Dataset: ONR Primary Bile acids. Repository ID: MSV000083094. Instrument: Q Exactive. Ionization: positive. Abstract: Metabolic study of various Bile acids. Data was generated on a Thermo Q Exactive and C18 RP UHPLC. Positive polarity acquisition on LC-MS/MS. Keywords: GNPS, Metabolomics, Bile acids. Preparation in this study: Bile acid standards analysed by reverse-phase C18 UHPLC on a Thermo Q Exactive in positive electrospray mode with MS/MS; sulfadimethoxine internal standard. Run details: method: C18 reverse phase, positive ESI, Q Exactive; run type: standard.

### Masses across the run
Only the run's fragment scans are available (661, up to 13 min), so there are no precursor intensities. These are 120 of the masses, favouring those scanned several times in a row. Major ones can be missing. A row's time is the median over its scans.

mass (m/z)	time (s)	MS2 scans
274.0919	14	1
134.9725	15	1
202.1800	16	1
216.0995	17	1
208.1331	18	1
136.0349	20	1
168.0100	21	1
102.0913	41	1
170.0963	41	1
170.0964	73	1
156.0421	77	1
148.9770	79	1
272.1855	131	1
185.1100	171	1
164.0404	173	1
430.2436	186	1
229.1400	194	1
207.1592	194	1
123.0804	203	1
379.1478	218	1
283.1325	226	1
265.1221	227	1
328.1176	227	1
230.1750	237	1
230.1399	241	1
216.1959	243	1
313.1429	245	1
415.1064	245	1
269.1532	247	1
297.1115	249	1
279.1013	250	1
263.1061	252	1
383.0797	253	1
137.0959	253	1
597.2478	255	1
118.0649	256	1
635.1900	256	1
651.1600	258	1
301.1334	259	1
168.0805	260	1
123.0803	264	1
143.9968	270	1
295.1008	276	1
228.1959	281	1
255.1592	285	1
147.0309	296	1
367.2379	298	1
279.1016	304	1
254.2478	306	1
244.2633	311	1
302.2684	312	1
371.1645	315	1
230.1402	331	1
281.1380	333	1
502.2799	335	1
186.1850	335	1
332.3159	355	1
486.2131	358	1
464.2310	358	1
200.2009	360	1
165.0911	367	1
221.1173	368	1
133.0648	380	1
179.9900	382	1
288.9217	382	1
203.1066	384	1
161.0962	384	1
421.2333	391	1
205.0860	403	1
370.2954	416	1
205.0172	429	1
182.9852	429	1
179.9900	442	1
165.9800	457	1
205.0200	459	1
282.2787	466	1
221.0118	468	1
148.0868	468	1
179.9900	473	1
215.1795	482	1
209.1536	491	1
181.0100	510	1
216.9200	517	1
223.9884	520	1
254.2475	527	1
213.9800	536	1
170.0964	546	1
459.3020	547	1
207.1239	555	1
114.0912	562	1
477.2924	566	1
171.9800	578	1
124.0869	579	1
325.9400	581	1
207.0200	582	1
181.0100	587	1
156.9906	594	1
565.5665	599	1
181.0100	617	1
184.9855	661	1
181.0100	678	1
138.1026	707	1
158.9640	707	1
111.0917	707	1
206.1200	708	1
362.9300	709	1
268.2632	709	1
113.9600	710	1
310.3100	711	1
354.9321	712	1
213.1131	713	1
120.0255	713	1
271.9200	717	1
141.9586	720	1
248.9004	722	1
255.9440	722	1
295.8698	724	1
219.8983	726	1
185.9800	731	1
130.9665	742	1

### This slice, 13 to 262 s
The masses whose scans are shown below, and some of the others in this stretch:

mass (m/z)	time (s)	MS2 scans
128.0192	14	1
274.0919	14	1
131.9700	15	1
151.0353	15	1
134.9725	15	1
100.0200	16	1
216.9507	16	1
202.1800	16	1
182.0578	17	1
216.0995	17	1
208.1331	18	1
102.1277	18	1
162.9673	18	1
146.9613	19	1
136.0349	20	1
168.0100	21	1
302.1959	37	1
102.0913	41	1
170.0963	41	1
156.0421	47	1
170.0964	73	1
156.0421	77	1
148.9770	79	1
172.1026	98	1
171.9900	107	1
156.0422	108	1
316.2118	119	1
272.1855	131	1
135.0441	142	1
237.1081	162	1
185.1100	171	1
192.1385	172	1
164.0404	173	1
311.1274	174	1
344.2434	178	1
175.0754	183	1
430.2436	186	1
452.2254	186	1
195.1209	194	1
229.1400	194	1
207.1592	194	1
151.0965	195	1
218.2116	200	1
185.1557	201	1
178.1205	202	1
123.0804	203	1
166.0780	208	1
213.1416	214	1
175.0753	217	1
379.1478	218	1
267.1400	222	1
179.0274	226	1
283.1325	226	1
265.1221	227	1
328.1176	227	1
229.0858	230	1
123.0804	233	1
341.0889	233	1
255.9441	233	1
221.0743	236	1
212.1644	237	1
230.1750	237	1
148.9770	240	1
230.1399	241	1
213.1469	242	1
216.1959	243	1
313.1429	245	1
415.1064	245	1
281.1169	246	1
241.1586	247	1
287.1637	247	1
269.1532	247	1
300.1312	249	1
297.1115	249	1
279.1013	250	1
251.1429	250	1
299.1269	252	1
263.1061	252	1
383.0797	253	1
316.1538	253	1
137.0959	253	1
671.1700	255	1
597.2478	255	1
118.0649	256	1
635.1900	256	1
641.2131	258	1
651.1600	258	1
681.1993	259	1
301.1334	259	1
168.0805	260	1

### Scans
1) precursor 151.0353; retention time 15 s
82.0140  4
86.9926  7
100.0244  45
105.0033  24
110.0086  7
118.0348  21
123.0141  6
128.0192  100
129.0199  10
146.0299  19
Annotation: Probably not a sample metabolite as such: magnesium adduct ion, MgC5H7N2O2+. Confidence 0.79.

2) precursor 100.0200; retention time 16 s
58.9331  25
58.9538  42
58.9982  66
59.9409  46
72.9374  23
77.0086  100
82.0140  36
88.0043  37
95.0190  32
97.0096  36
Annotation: No confident match or formula.

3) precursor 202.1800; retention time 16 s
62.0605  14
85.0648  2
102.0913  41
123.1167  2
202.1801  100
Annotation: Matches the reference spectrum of 4-Hydroxy-1-(2-hydroxyethyl)-2,2,6,6-tetramethylpiperidine. Formula C11H23NO2, ion [M+H]+, structure CC1(C)CC(O)CC(C)(C)N1CCO.

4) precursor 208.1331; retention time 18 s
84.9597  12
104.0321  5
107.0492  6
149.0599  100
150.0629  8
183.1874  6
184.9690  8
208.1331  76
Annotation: Neutral losses: C3H9N to 149.0599. [M]+ of C12H18NO2, probably Benzoylcholine, C[N+](C)(C)CCOC(=O)c1ccccc1. Confidence 0.82. Likely class: Benzene and substituted derivatives.
Possible structures for C12H18NO2 [M]+ (probability):
Benzoylcholine, C[N+](C)(C)CCOC(=O)c1ccccc1: 0.82
other: 0.18

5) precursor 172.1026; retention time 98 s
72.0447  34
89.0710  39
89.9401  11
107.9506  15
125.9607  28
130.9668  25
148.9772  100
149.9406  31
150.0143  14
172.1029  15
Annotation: No annotation.

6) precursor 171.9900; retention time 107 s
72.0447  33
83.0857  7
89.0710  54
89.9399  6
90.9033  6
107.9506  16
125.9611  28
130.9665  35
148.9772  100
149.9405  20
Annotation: Likely inorganic or metal-containing ion. Confidence 0.80.

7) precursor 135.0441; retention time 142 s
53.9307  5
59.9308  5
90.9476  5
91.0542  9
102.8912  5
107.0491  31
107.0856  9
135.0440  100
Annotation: Composition C8H7O2+; not identified further. Confidence 1.00.
Possible structures (probability):
Phthalide, O=C1OCc2ccccc21 as [M+H]+: 0.15
4-(Hydroxymethyl)benzoic acid, O=C(O)c1ccc(CO)cc1 as [M+H-H2O]+: 0.04
Phthalaldehyde, O=Cc1ccccc1C=O as [M+H]+: 0.04
2-Coumaranone, O=C1Cc2ccccc2O1 as [M+H]+: 0.03
other: 0.74

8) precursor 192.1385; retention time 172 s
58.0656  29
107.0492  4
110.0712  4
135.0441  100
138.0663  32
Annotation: Best ion formula, uncertain: C12H18NO+. The call may need more than this one scan. Some main peaks are unassigned, so the spectrum may be mixed.

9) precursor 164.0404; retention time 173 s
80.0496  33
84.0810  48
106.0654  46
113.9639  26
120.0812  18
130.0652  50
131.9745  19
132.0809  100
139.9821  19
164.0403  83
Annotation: Not annotated.

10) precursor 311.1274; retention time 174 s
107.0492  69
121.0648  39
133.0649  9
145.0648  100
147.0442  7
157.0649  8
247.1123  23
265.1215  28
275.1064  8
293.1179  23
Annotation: Composition C19H19O4+; not identified further. Confidence 0.99.

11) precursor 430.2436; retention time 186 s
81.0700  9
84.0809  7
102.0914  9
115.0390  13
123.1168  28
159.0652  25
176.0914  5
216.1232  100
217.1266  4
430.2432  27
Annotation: [M+H]+ of C21H35NO8, probably COC(=O)CCC(=O)OCCN1C(C)(C)CC(OC(=O)CCC(=O)OC)CC1(C)C. Confidence 0.78. Likely class: Carboxylic acids and derivatives.
Possible structures for C21H35NO8 [M+H]+ (probability):
COC(=O)CCC(=O)OCCN1C(C)(C)CC(OC(=O)CCC(=O)OC)CC1(C)C: 0.78
other: 0.22

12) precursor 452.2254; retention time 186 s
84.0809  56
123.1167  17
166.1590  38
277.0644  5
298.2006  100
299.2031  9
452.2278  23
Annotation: Elutes with scan 11, and the two masses fit one molecule, C21H35NO8, as [M+H]+ there and [M+Na]+ here. Tentatively COC(=O)CCC(=O)OCCN1C(C)(C)CC(OC(=O)CCC(=O)OC)CC1(C)C (C21H35NO8, [M+Na]+). Confidence 0.52.
Possible structures for C21H35NO8 [M+Na]+ (probability):
COC(=O)CCC(=O)OCCN1C(C)(C)CC(OC(=O)CCC(=O)OC)CC1(C)C: 0.52
other: 0.48

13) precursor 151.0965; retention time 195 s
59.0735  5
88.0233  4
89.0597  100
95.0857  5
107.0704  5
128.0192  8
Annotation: [M+H]+ of C6H14O4, probably Triethylene glycol, OCCOCCOCCO. Confidence 0.80. Likely class: Organooxygen compounds.
Possible structures for C6H14O4 [M+H]+ (probability):
Triethylene glycol, OCCOCCOCCO: 0.80
other: 0.20

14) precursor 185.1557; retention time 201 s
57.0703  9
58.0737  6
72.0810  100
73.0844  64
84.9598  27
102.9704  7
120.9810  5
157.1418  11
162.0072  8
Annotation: Low-mass fragments fit 57.0703 C4H9+.

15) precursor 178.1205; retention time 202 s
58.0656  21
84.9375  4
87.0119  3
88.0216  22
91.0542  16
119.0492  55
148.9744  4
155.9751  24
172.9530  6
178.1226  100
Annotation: Likely formula C11H15NO ([M+H]+, ion C11H16NO+). Confidence 0.88.

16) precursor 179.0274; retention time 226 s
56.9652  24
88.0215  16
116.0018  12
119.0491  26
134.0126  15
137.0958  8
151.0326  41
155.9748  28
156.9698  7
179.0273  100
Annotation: Neutral losses: CO to 151.0326.

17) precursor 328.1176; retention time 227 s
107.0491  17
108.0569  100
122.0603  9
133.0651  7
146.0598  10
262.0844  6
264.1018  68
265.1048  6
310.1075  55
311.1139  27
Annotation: Composition C18H18NO5+; not identified further. Confidence 0.90.
Possible structures for C18H17NO5 [M+H]+ (probability):
CC(C)(O)C1OC(=O)c2cc(O)c3[nH]c4ccccc4c3c2C1O: 0.11
CC1(C)Oc2c(C=O)cc3c([nH]c4cc(O)ccc43)c2C(O)C1O: 0.04
other: 0.85

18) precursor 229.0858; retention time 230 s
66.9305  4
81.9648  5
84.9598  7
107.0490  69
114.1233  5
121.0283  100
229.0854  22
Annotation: Composition C14H13O3+; not identified further. Confidence 1.00.

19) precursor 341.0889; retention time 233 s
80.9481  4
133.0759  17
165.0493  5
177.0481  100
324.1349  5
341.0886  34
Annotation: Likely formula C17H16N4S2 ([M+H]+, ion C17H17N4S2+). Confidence 0.86. Likely class: Benzimidazoles.
Possible structures for C17H16N4S2 [M+H]+ (probability):
Cc1ccc2nc(SCSc3nc4ccc(C)cc4[nH]3)[nH]c2c1 (in silico): 0.14
Cn1c(SCSc2nc3ccccc3n2C)nc2ccccc21: 0.08
other: 0.78

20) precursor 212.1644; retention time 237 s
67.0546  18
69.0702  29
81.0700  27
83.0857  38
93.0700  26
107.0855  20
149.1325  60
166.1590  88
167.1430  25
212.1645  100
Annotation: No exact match. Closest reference: Dodecanedioic acid, O=C(O)CCCCCCCCCCC(=O)O ([M+H-H2O]+ 213.1485), shifted by -0.9840 (+HN -O). Ion formula C12H22NO2+. The formula is firmer than the structure.

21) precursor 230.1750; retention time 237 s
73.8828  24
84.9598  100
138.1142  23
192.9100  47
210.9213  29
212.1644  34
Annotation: Neutral losses: H2O to 212.1644. Best ion formula, uncertain: C12H24NO3+.

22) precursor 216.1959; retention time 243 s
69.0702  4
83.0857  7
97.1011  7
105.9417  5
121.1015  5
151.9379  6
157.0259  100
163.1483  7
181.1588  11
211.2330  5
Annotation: Neutral losses: H2O + NH3 to 181.1588. Composition C12H26NO2+; not identified further. This scan alone may not settle the call. Some main peaks are unassigned, so the spectrum may be mixed.

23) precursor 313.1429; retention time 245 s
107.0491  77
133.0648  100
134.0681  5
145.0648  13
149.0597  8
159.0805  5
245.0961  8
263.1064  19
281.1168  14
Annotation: Likely formula C19H20O4 ([M+H]+, ion C19H21O4+). Confidence 0.75.

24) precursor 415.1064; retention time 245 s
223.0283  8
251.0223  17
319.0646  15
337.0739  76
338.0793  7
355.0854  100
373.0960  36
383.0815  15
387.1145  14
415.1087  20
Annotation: Neutral losses: CH4O to 383.0815, C2H2O to 373.0960, C2H4O2 to 355.0854.

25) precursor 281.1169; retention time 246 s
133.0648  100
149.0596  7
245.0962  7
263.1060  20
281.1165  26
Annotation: Composition C18H17O3+; not identified further. Confidence 0.98. Likely class: Furanoid lignans.

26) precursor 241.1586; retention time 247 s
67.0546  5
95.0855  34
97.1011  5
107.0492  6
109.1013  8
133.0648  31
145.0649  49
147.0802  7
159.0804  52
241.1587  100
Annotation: Composition C17H21O+; not identified further. Confidence 1.00.

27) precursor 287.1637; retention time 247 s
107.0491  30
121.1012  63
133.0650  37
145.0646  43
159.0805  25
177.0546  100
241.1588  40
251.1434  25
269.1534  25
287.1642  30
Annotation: Composition C18H23O3+; not identified further. Confidence 1.00. Likely class: Steroids and steroid derivatives.

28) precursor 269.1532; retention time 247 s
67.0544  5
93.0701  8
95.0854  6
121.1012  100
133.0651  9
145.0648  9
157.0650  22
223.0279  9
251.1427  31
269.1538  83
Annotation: Composition C18H21O2+; not identified further. Confidence 0.96.

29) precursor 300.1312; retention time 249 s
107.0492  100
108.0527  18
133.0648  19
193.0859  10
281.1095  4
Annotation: [M+H]+ of C18H18O4, probably Enterolactone, O=C1OCC(Cc2cccc(O)c2)C1Cc1cccc(O)c1. Confidence 0.81. Likely class: Furanoid lignans. What was isolated is the M+1 isotope of that ion.

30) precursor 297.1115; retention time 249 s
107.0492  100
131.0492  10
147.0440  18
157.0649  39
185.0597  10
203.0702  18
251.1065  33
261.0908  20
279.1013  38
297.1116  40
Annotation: Composition C18H17O4+; not identified further. Confidence 1.00.

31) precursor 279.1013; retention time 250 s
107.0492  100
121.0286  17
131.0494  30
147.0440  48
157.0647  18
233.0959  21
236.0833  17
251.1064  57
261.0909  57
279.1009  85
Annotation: Composition C18H15O3+; not identified further. Confidence 1.00.

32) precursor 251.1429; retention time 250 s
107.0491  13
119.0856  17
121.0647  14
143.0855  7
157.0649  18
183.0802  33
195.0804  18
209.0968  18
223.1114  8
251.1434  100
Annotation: Composition C18H19O+; not identified further. Confidence 0.99.
Possible structures for C18H20O2 [M+H-H2O]+ (probability):
CC12C=CC3c4ccc(O)cc4CCC3C1C=CC2O (in silico): 0.13
other: 0.87

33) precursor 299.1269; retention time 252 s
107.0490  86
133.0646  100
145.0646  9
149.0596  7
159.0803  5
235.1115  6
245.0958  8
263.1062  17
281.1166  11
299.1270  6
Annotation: Putatively Enterolactone (C18H18O4, [M+H]+): O=C1OCC(Cc2cccc(O)c2)C1Cc1cccc(O)c1. Belongs to Furanoid lignans.

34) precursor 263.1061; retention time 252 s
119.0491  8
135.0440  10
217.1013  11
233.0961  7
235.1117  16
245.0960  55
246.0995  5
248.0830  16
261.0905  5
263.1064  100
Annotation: Composition C18H15O2+; not identified further. Confidence 1.00.

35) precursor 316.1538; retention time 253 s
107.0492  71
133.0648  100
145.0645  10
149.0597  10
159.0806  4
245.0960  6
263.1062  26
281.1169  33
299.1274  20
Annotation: Neutral formula C18H18O4 ([M+NH4]+); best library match Enterolactone, SMILES O=C1OCC(Cc2cccc(O)c2)C1Cc1cccc(O)c1. Belongs to Furanoid lignans.

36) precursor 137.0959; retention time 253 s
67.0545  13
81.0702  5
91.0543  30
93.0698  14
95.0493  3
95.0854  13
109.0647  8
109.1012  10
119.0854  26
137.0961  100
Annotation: Composition C9H13O+; not identified further. Confidence 1.00.

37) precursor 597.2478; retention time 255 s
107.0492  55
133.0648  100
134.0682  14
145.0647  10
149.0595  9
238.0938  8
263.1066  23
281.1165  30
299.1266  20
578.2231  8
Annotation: Comes out with scan 35, and the two masses fit one molecule, C18H18O4, as [M+NH4]+ there and [2M+H]+ here. So this ion is probably C36H37O8+.

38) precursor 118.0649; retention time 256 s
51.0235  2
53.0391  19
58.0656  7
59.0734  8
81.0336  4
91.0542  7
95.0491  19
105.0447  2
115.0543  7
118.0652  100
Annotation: Neutral losses: HCN to 91.0542. Composition C8H8N+; not identified further.

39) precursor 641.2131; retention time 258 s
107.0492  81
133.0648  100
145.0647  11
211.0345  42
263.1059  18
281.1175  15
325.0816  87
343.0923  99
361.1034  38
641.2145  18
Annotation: Formula C33H34F2N2O7S ([M+H]+), rings plus double bonds: 17. No structure assigned.

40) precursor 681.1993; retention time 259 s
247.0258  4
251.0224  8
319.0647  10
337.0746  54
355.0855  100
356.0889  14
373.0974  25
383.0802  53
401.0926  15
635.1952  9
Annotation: Candidate ion formulas, none certain: C38H34ClN2O8+, score 0.16.

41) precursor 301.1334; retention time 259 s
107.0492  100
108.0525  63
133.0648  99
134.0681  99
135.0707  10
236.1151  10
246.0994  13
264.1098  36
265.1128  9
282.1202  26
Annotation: Low-mass fragments fit 107.0492 C7H7O+.

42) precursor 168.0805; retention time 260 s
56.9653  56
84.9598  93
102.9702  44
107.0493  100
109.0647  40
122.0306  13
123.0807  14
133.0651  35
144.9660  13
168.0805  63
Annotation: Best ion formula, uncertain: C12H10N+. Possibly formed in the source. Some main peaks are unassigned, so the spectrum may be mixed.

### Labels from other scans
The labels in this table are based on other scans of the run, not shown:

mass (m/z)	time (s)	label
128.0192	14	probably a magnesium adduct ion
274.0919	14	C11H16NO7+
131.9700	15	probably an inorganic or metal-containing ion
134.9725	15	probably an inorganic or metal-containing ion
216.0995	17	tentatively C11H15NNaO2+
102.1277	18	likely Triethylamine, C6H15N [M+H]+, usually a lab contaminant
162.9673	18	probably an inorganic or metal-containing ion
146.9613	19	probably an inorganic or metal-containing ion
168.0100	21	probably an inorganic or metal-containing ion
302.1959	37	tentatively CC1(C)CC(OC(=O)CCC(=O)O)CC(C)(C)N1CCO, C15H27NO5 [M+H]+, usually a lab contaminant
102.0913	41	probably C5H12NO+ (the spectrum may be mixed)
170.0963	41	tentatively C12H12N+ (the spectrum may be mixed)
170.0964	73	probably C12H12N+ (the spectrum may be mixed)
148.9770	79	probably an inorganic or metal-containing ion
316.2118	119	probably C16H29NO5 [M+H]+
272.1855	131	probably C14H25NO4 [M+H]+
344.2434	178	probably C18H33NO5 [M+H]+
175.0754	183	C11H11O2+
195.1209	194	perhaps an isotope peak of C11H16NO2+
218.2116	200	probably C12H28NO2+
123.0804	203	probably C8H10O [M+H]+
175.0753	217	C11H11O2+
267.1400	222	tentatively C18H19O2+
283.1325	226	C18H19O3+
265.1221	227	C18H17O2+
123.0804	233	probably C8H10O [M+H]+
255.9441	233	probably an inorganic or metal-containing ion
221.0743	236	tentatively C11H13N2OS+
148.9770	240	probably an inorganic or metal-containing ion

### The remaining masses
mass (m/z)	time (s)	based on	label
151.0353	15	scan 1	probably a magnesium adduct ion
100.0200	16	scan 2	unknown
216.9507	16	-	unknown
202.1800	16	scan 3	putatively 4-Hydroxy-1-(2-hydroxyethyl)-2,2,6,6-tetramethylpiperidine, C11H23NO2 [M+H]+, usually a lab contaminant
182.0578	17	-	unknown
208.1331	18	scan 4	likely Benzoylcholine, C12H18NO2 [M]+
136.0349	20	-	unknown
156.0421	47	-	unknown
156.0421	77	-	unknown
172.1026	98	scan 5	unknown
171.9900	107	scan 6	probably an inorganic or metal-containing ion
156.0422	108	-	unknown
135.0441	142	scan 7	C8H7O2+
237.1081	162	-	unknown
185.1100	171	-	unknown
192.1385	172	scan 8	tentatively C12H18NO+ (the spectrum may be mixed)
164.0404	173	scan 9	unknown
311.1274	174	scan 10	C19H19O4+
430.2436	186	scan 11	likely COC(=O)CCC(=O)OCCN1C(C)(C)CC(OC(=O)CCC(=O)OC)CC1(C)C, C21H35NO8 [M+H]+, usually a lab contaminant
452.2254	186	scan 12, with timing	probably [M+Na]+ of the molecule that gives 430.2436 (C21H35NO8), usually a lab contaminant
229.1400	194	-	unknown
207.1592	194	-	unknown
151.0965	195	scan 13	likely Triethylene glycol, C6H14O4 [M+H]+, usually a lab contaminant
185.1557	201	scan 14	unknown
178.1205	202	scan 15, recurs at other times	probably C11H15NO [M+H]+ (perhaps background, or a peak's tail)
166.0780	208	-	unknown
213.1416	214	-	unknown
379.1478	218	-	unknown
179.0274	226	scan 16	unknown
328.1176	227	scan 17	C18H18NO5+
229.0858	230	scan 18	C14H13O3+
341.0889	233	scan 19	probably C17H16N4S2 [M+H]+
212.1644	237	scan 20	C12H22NO2+
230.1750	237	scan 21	tentatively C12H24NO3+
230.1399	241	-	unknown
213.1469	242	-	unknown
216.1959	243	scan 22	probably C12H26NO2+ (the spectrum may be mixed)
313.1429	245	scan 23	probably C19H20O4 [M+H]+
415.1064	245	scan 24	unknown
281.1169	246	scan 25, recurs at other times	C18H17O3+ (perhaps background, or a peak's tail)
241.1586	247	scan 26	C17H21O+
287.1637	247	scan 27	C18H23O3+
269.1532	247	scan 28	C18H21O2+
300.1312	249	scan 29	perhaps an isotope peak of C18H19O4+
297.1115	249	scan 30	C18H17O4+
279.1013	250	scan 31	C18H15O3+
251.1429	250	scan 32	C18H19O+
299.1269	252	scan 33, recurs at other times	putatively Enterolactone, C18H18O4 [M+H]+ (perhaps background, or a peak's tail)
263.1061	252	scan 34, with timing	probably [M+H-2H2O]+ of the molecule that gives 316.1538 (putatively Enterolactone)
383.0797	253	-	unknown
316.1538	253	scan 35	putatively Enterolactone, C18H18O4 [M+NH4]+
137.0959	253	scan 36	C9H13O+
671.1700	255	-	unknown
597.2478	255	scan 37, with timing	probably [2M+H]+ of the molecule that gives 316.1538 (putatively Enterolactone)
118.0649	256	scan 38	probably C8H8N+
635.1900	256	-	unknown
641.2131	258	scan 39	probably C33H34F2N2O7S [M+H]+
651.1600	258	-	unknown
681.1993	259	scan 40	unknown
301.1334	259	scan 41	unknown
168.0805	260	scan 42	tentatively C12H10N+ (the spectrum may be mixed)

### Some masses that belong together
- At 186 s, 2 masses probably come from one molecule, likely COC(=O)CCC(=O)OCCN1C(C)(C)CC(OC(=O)CCC(=O)OC)CC1(C)C (C21H35NO8), usually a lab contaminant: 430.2436 [M+H]+ and 452.2254 [M+Na]+.
- At 253 s, 3 masses probably come from one molecule, putatively Enterolactone (C18H18O4): 316.1538 [M+NH4]+, 263.1061 [M+H-2H2O]+ and 597.2478 [2M+H]+.